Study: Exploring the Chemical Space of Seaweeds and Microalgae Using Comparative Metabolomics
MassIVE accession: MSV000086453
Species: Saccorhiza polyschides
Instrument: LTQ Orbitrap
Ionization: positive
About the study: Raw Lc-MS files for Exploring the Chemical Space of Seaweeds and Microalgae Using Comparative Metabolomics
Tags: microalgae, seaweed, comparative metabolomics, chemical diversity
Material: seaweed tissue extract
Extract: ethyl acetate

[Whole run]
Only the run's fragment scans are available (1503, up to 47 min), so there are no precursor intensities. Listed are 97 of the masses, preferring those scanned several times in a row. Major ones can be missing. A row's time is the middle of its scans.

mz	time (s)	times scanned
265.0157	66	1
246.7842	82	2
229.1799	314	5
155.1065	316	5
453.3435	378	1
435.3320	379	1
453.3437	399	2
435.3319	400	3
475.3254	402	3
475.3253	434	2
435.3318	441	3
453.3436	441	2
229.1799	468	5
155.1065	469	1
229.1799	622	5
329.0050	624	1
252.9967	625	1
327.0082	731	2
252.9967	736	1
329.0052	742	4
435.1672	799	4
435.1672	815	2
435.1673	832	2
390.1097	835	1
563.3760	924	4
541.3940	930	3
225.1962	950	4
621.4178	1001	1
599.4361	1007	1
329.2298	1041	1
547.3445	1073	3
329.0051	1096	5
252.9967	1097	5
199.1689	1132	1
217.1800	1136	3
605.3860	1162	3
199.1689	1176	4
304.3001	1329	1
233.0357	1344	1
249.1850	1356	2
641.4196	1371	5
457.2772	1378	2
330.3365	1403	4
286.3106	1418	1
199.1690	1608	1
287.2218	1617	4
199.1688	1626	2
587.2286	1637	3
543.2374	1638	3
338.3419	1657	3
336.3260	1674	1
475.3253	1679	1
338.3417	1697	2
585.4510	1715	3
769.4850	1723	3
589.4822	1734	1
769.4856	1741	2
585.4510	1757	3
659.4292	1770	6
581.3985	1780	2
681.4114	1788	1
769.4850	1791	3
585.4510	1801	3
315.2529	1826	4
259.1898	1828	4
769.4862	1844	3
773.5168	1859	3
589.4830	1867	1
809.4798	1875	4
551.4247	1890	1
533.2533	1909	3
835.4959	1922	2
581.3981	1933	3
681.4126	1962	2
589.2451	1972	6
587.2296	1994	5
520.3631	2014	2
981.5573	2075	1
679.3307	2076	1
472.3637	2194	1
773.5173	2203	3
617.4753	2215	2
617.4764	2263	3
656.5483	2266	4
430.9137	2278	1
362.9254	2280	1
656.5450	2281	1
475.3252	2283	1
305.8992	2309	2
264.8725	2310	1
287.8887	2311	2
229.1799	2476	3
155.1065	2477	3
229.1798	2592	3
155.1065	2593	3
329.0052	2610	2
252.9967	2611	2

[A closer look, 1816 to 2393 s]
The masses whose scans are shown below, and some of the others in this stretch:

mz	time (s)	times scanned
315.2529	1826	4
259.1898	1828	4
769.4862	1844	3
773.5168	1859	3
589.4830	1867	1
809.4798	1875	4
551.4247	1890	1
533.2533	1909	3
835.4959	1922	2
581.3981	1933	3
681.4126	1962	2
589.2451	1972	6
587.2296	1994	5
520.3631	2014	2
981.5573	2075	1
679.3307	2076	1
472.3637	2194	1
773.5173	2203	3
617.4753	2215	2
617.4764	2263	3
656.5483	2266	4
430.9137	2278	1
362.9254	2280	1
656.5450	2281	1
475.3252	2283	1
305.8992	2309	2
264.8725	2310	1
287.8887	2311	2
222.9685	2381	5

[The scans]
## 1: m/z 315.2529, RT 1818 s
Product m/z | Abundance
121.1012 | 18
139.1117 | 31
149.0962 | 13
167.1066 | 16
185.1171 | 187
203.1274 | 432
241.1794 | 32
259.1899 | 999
Likely Dibutyl sebacate, CCCCOC(=O)CCCCCCCCC(=O)OCCCC (C18H34O4, [M+H]+). Class: Fatty Acyls.
Chance of each structure for C18H34O4 [M+H]+: Dibutyl sebacate, CCCCOC(=O)CCCCCCCCC(=O)OCCCC 0.87; none of these 0.13
Peak assignments: 185.1171 C10H17O3+ (loss of C8H18O); 203.1274 C10H19O4+ (loss of C8H16); 259.1899 C14H27O4+ (loss of C4H8)

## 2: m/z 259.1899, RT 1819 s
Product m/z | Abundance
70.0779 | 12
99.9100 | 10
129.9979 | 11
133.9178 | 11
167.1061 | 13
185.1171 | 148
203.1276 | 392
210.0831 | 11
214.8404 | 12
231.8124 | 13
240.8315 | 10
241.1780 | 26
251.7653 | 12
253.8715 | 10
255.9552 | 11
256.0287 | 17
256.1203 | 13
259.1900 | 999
Likely formula C14H26O4 ([M+H]+, ion C14H27O4+). This scan alone may not settle the call.
Chance of each structure for C14H26O4 [M+H]+: dibutyladipate, CCCCOC(=O)CCCCC(=O)OCCCC 0.08; Diisobutyl adipate, CC(C)COC(=O)CCCCC(=O)OCC(C)C 0.04; 10-butoxy-10-oxodecanoic acid, CCCCOC(=O)CCCCCCCCC(=O)O (in silico) 0.03; none of these 0.85
Peak assignments: 185.1171 C10H17O3+ (loss of C4H10O); 203.1276 C10H19O4+ (loss of C4H8); 259.1900 precursor

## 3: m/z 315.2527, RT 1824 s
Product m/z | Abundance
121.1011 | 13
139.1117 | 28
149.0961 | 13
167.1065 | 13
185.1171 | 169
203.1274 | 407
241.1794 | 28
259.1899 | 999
Likely Dibutyl sebacate, CCCCOC(=O)CCCCCCCCC(=O)OCCCC (C18H34O4, [M+H]+). Class: Fatty Acyls.
Chance of each structure for C18H34O4 [M+H]+: Dibutyl sebacate, CCCCOC(=O)CCCCCCCCC(=O)OCCCC 0.87; none of these 0.13
Peak assignments: 185.1171 C10H17O3+ (loss of C8H18O); 203.1274 C10H19O4+ (loss of C8H16); 259.1899 C14H27O4+ (loss of C4H8)

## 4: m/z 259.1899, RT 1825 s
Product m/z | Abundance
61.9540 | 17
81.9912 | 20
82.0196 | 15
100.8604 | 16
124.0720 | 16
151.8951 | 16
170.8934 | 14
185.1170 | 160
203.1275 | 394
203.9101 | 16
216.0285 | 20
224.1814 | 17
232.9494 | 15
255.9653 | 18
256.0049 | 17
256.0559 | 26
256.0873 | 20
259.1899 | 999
Likely formula C14H26O4 ([M+H]+, ion C14H27O4+). This scan alone may not settle the call.
Chance of each structure for C14H26O4 [M+H]+: dibutyladipate, CCCCOC(=O)CCCCC(=O)OCCCC 0.08; Diisobutyl adipate, CC(C)COC(=O)CCCCC(=O)OCC(C)C 0.04; 10-butoxy-10-oxodecanoic acid, CCCCOC(=O)CCCCCCCCC(=O)O (in silico) 0.03; none of these 0.85
Peak assignments: 185.1170 C10H17O3+ (loss of C4H10O); 203.1275 C10H19O4+ (loss of C4H8); 259.1899 precursor

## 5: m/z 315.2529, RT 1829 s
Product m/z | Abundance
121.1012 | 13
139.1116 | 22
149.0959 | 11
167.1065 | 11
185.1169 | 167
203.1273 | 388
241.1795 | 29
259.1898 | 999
Likely Dibutyl sebacate, CCCCOC(=O)CCCCCCCCC(=O)OCCCC (C18H34O4, [M+H]+). Class: Fatty Acyls.
Chance of each structure for C18H34O4 [M+H]+: Dibutyl sebacate, CCCCOC(=O)CCCCCCCCC(=O)OCCCC 0.87; none of these 0.13
Peak assignments: 185.1169 C10H17O3+ (loss of C8H18O); 203.1273 C10H19O4+ (loss of C8H16); 259.1898 C14H27O4+ (loss of C4H8)

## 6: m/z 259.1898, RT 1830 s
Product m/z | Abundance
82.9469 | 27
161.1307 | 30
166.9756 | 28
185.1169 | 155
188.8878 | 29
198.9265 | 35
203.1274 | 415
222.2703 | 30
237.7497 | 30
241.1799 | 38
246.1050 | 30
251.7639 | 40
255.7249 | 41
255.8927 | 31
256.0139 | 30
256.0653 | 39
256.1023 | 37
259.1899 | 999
Likely formula C14H26O4 ([M+H]+, ion C14H27O4+). This scan alone may not settle the call.
Chance of each structure for C14H26O4 [M+H]+: dibutyladipate, CCCCOC(=O)CCCCC(=O)OCCCC 0.07; Diisobutyl adipate, CC(C)COC(=O)CCCCC(=O)OCC(C)C 0.03; 10-butoxy-10-oxodecanoic acid, CCCCOC(=O)CCCCCCCCC(=O)O (in silico) 0.03; none of these 0.87
Peak assignments: 185.1169 C10H17O3+ (loss of C4H10O); 203.1274 C10H19O4+ (loss of C4H8); 241.1799 C14H25O3+ (loss of H2O); 259.1899 precursor

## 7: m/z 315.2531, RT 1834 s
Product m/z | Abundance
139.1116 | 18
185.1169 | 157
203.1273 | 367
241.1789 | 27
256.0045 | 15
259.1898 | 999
Likely Dibutyl sebacate, CCCCOC(=O)CCCCCCCCC(=O)OCCCC (C18H34O4, [M+H]+). Class: Fatty Acyls.
Chance of each structure for C18H34O4 [M+H]+: Dibutyl sebacate, CCCCOC(=O)CCCCCCCCC(=O)OCCCC 0.87; none of these 0.13
Peak assignments: 185.1169 C10H17O3+ (loss of C8H18O); 203.1273 C10H19O4+ (loss of C8H16); 259.1898 C14H27O4+ (loss of C4H8)

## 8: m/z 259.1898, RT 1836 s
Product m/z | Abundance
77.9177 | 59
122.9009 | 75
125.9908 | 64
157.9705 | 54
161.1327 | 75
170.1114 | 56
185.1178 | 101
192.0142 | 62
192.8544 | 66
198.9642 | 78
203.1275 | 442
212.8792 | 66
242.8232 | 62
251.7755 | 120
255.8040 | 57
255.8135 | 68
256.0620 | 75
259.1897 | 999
Ion formula probably C14H27O4+. This scan alone may not settle the call.

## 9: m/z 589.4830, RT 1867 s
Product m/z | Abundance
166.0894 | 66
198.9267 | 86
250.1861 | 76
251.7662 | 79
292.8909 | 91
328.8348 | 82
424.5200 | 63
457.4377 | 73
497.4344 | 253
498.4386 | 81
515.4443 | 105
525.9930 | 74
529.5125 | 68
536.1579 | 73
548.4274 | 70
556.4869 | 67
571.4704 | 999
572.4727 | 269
Likely formula C37H64O5 ([M+H]+, ion C37H65O5+).
Peak assignments: 497.4344 C34H57O2+ (loss of C3H8O3); 515.4443 C34H59O3+ (loss of C3H6O2); 571.4704 C37H63O4+ (loss of H2O)

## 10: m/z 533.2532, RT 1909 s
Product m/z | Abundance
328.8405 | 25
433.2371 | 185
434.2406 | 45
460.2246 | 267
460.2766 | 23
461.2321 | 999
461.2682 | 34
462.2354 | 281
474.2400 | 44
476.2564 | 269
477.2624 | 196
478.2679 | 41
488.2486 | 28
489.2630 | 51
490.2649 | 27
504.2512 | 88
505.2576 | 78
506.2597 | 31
Candidate ion formulas, none certain: C24H41N2O9S+ 0.45.

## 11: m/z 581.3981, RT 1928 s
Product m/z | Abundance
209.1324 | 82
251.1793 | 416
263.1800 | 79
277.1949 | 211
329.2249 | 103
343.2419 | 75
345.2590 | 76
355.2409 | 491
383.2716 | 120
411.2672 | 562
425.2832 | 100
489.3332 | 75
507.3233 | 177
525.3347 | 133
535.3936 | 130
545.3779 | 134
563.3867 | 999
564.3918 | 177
Likely formula C40H52O3 ([M+H]+, ion C40H53O3+). Class: Prenol lipids.
Peak assignments: 209.1324 C16H17+; 251.1793 C19H23+; 263.1800 C20H23+; 277.1949 C21H25+; 343.2419 C26H31+; 411.2672 C30H35O+ (loss of C10H18O2); 425.2832 C31H37O+ (loss of C9H16O2); 525.3347 C36H45O3+ (loss of C4H8); 535.3936 C39H51O+ (loss of CH2O2); 545.3779 C40H49O+ (loss of 2 H2O); 563.3867 C40H51O2+ (loss of H2O)

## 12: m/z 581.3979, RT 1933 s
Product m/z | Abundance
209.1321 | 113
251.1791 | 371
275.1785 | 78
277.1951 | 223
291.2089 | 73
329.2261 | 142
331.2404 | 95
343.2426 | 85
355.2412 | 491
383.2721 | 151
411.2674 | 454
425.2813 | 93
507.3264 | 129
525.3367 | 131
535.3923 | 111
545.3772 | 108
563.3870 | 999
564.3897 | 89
Likely formula C40H52O3 ([M+H]+, ion C40H53O3+). Class: Prenol lipids.
Peak assignments: 209.1321 C16H17+; 251.1791 C19H23+; 275.1785 C21H23+; 277.1951 C21H25+; 329.2261 C25H29+; 343.2426 C26H31+; 355.2412 C27H31+; 411.2674 C30H35O+ (loss of C10H18O2); 507.3264 C36H43O2+ (loss of C4H10O); 525.3367 C36H45O3+ (loss of C4H8); 535.3923 C39H51O+ (loss of CH2O2); 545.3772 C40H49O+ (loss of 2 H2O); 563.3870 C40H51O2+ (loss of H2O)

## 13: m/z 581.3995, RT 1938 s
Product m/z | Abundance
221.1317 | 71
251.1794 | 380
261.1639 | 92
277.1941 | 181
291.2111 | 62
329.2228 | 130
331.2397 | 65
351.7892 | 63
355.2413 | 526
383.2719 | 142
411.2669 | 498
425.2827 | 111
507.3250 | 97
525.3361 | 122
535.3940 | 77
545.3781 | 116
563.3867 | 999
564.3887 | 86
Likely formula C40H52O3 ([M+H]+, ion C40H53O3+). Class: Prenol lipids.
Peak assignments: 221.1317 C17H17+; 251.1794 C19H23+; 261.1639 C20H21+; 277.1941 C21H25+; 291.2111 C22H27+; 355.2413 C27H31+; 425.2827 C31H37O+ (loss of C9H16O2); 507.3250 C36H43O2+ (loss of C4H10O); 525.3361 C36H45O3+ (loss of C4H8); 535.3940 C39H51O+ (loss of CH2O2); 545.3781 C40H49O+ (loss of 2 H2O); 563.3867 C40H51O2+ (loss of H2O)

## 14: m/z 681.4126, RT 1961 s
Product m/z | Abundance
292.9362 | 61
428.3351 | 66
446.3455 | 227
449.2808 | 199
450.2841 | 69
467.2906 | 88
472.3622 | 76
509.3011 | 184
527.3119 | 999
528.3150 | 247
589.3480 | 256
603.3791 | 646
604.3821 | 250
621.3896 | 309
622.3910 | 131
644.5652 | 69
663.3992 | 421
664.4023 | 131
Likely Fucoxanthin, CC(=O)OC1CC(C)(C)C(=C=CC(C)=CC=CC(C)=CC=CC=C(C)C=CC=C(C)C(=O)CC23OC2(C)CC(O)CC3(C)C)C(C)(O)C1 or a close isomer (C42H58O6, [M+Na]+). Class: Prenol lipids.
Chance of each structure for C42H58O6 [M+Na]+: Fucoxanthin, CC(=O)OC1CC(C)(C)C(=C=CC(C)=CC=CC(C)=CC=CC=C(C)C=CC=C(C)C(=O)CC23OC2(C)CC(O)CC3(C)C)C(C)(O)C1 0.39; CC(=O)OC1CC(C)(C)C2(C=CC(C)=CC=CC(C)=CC=CC=C(C)C=CC=C(C)C(=O)CC34OC3(C)CC(O)CC4(C)C)OC2(C)C1 0.03; none of these 0.58
Peak assignments: 449.2808 C31H38NaO+; 467.2906 C31H40NaO2+; 509.3011 C33H42NaO3+ (loss of C9H16O3); 527.3119 C33H44NaO4+ (loss of C9H14O2); 603.3791 C40H52NaO3+ (loss of C2H6O3); 621.3896 C40H54NaO4+ (loss of C2H4O2)

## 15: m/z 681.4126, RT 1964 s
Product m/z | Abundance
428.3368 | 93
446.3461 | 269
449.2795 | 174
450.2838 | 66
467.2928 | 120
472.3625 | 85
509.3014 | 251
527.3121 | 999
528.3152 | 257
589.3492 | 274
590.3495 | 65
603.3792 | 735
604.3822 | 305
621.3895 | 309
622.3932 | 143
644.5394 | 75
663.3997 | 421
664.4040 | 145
Likely Fucoxanthin, CC(=O)OC1CC(C)(C)C(=C=CC(C)=CC=CC(C)=CC=CC=C(C)C=CC=C(C)C(=O)CC23OC2(C)CC(O)CC3(C)C)C(C)(O)C1 or a close isomer (C42H58O6, [M+Na]+). Class: Prenol lipids.
Chance of each structure for C42H58O6 [M+Na]+: Fucoxanthin, CC(=O)OC1CC(C)(C)C(=C=CC(C)=CC=CC(C)=CC=CC=C(C)C=CC=C(C)C(=O)CC23OC2(C)CC(O)CC3(C)C)C(C)(O)C1 0.40; CC(=O)OC1CC(C)(C)C2(C=CC(C)=CC=CC(C)=CC=CC=C(C)C=CC=C(C)C(=O)CC34OC3(C)CC(O)CC4(C)C)OC2(C)C1 0.03; none of these 0.57
Peak assignments: 467.2928 C31H40NaO2+; 509.3014 C33H42NaO3+ (loss of C9H16O3); 527.3121 C33H44NaO4+ (loss of C9H14O2); 589.3492 C35H50NaO6+ (loss of C7H8); 603.3792 C40H52NaO3+ (loss of C2H6O3); 621.3895 C40H54NaO4+ (loss of C2H4O2)

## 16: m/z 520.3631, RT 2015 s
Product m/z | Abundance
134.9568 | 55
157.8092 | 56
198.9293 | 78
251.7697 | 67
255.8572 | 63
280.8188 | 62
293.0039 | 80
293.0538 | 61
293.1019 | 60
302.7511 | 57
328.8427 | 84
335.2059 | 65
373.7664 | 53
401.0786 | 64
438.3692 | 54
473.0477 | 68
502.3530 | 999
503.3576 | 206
Ion formula probably C30H50NO6+.
Peak assignments: 293.1019 C15H17O6+; 502.3530 C30H48NO5+ (loss of H2O)

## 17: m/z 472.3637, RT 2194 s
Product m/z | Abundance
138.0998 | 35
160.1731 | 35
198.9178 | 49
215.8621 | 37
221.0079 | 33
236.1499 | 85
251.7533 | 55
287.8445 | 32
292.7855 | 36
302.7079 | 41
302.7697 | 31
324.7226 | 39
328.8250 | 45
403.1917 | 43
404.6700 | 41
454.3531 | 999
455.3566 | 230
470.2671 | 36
Candidate ion formulas, none certain: C26H50NO6+ 0.87. If right, neutral C26H49NO6, [M+H]+. Under C26H50NO6+: fragment formulas: 454.3531 C26H48NO5+, 236.1499 C10H22NO5+. Neutral losses: H2O to 454.3531.

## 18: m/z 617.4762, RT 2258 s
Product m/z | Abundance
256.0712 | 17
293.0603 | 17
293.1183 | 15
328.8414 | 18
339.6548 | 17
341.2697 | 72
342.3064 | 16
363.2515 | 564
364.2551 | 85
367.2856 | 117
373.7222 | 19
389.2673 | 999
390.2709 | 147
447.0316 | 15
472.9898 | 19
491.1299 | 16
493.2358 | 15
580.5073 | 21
Likely formula C36H66O6 ([M+Na]+, ion C36H66NaO6+). Class: Glycerolipids.
Peak assignments: 363.2515 C20H36NaO4+; 389.2673 C22H38NaO4+

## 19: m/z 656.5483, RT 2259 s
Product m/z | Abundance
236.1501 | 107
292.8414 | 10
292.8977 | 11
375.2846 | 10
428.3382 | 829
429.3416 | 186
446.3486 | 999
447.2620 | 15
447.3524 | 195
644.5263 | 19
Ion formula probably C38H74NO7+.
Peak assignments: 236.1501 C10H22NO5+; 428.3382 C24H46NO5+; 446.3486 C24H48NO6+

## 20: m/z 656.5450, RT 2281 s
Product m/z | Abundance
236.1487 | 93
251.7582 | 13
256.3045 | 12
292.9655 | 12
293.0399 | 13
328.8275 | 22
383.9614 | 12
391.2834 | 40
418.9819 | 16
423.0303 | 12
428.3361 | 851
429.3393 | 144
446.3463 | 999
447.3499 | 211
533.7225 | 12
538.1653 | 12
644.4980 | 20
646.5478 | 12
Ion formula probably C38H74NO7+.
Peak assignments: 236.1487 C10H22NO5+; 428.3361 C24H46NO5+; 446.3463 C24H48NO6+

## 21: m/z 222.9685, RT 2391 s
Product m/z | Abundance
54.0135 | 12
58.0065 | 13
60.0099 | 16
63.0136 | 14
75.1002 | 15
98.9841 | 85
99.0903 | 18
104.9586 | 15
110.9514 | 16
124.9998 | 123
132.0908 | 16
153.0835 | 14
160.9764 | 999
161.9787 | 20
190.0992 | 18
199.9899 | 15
Ion formula probably C4H10Cl2O4P+. Class: Organic phosphoric acids and derivatives. May be an in-source fragment.

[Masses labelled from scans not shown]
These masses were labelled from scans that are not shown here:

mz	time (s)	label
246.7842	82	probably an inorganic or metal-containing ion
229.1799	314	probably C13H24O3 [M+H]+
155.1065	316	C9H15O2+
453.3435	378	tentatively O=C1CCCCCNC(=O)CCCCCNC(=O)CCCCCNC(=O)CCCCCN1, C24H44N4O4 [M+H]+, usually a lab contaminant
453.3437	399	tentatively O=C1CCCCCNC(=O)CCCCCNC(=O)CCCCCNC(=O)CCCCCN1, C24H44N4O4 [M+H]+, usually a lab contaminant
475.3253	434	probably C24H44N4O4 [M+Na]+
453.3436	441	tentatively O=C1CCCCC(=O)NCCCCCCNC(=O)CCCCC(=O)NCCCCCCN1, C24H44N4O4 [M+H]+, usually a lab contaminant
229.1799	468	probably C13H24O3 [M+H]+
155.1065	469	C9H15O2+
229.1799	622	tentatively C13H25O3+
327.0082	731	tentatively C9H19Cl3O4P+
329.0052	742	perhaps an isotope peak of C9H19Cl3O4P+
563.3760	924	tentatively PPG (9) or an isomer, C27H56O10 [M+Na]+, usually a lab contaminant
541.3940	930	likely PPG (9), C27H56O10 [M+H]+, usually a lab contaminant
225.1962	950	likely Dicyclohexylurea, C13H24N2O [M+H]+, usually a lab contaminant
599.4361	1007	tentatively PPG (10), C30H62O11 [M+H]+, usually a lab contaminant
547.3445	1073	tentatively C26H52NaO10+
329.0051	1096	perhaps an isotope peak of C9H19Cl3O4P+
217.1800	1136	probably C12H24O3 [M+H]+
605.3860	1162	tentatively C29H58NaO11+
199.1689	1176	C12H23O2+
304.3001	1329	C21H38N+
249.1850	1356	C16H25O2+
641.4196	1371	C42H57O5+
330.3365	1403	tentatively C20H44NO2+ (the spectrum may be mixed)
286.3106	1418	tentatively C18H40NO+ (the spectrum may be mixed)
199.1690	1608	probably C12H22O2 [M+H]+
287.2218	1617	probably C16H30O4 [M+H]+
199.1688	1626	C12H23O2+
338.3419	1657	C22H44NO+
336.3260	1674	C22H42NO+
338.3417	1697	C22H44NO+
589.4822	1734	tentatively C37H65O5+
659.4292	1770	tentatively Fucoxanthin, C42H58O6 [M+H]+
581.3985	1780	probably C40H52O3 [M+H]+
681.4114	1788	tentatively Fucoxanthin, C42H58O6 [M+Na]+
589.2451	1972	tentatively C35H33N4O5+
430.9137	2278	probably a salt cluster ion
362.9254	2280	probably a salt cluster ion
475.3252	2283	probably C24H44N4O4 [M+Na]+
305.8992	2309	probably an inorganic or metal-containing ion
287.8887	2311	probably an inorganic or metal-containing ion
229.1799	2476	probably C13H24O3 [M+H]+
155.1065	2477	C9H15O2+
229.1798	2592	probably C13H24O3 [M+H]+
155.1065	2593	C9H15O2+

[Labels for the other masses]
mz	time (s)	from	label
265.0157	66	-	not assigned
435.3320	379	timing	probably [M+H-H2O]+ of the molecule that gives 453.3435 (tentatively O=C1CCCCCNC(=O)CCCCCNC(=O)CCCCCNC(=O)CCCCCN1), usually a lab contaminant
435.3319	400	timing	probably [M+H-H2O]+ of the molecule that gives 453.3437 (tentatively O=C1CCCCCNC(=O)CCCCCNC(=O)CCCCCNC(=O)CCCCCN1), usually a lab contaminant
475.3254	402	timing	probably [M+Na]+ of the molecule that gives 453.3437 (tentatively O=C1CCCCCNC(=O)CCCCCNC(=O)CCCCCNC(=O)CCCCCN1), usually a lab contaminant
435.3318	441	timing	probably [M+H-H2O]+ of the molecule that gives 453.3436 (tentatively O=C1CCCCC(=O)NCCCCCCNC(=O)CCCCC(=O)NCCCCCCN1), usually a lab contaminant
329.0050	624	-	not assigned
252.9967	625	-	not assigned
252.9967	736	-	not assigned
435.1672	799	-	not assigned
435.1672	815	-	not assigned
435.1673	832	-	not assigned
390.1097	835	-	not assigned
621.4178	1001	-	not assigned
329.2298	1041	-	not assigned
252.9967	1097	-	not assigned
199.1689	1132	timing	probably [M+H-H2O]+ of the molecule that gives 217.1800 (C12H24O3)
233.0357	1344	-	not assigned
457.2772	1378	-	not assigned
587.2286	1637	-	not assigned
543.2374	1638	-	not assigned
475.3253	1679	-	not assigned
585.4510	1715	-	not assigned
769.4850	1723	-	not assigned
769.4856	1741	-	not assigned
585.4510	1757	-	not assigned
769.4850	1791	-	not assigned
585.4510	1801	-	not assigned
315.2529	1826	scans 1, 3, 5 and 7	likely Dibutyl sebacate, C18H34O4 [M+H]+, usually a lab contaminant
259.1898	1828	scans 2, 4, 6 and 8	probably C14H26O4 [M+H]+
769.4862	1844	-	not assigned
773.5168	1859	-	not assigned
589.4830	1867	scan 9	probably C37H64O5 [M+H]+
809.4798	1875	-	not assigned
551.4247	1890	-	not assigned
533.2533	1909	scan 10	not assigned
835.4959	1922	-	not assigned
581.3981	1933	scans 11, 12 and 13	probably C40H52O3 [M+H]+
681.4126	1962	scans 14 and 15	likely Fucoxanthin or an isomer, C42H58O6 [M+Na]+
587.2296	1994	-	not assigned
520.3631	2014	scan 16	tentatively C30H50NO6+
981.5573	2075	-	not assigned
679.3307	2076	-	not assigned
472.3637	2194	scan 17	not assigned
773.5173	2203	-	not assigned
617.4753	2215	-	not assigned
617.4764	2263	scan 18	probably C36H66O6 [M+Na]+
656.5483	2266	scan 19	tentatively C38H74NO7+
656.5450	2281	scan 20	tentatively C38H74NO7+
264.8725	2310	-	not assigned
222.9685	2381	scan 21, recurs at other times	tentatively C4H10Cl2O4P+ (perhaps background, or a peak's tail)
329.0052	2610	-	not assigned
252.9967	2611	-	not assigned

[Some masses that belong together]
- At 378 s, 2 masses probably come from one molecule, tentatively O=C1CCCCCNC(=O)CCCCCNC(=O)CCCCCNC(=O)CCCCCN1 (C24H44N4O4), usually a lab contaminant: 453.3435 [M+H]+ and 435.3320 [M+H-H2O]+.
- At 399 s, 3 masses probably come from one molecule, tentatively O=C1CCCCCNC(=O)CCCCCNC(=O)CCCCCNC(=O)CCCCCN1 (C24H44N4O4), usually a lab contaminant: 453.3437 [M+H]+, 475.3254 [M+Na]+ and 435.3319 [M+H-H2O]+.
- At 441 s, 2 masses probably come from one molecule, tentatively O=C1CCCCC(=O)NCCCCCCNC(=O)CCCCC(=O)NCCCCCCN1 (C24H44N4O4), usually a lab contaminant: 453.3436 [M+H]+ and 435.3318 [M+H-H2O]+.
- At 1136 s, 2 masses probably come from one molecule, C12H24O3: 217.1800 [M+H]+ and 199.1689 [M+H-H2O]+.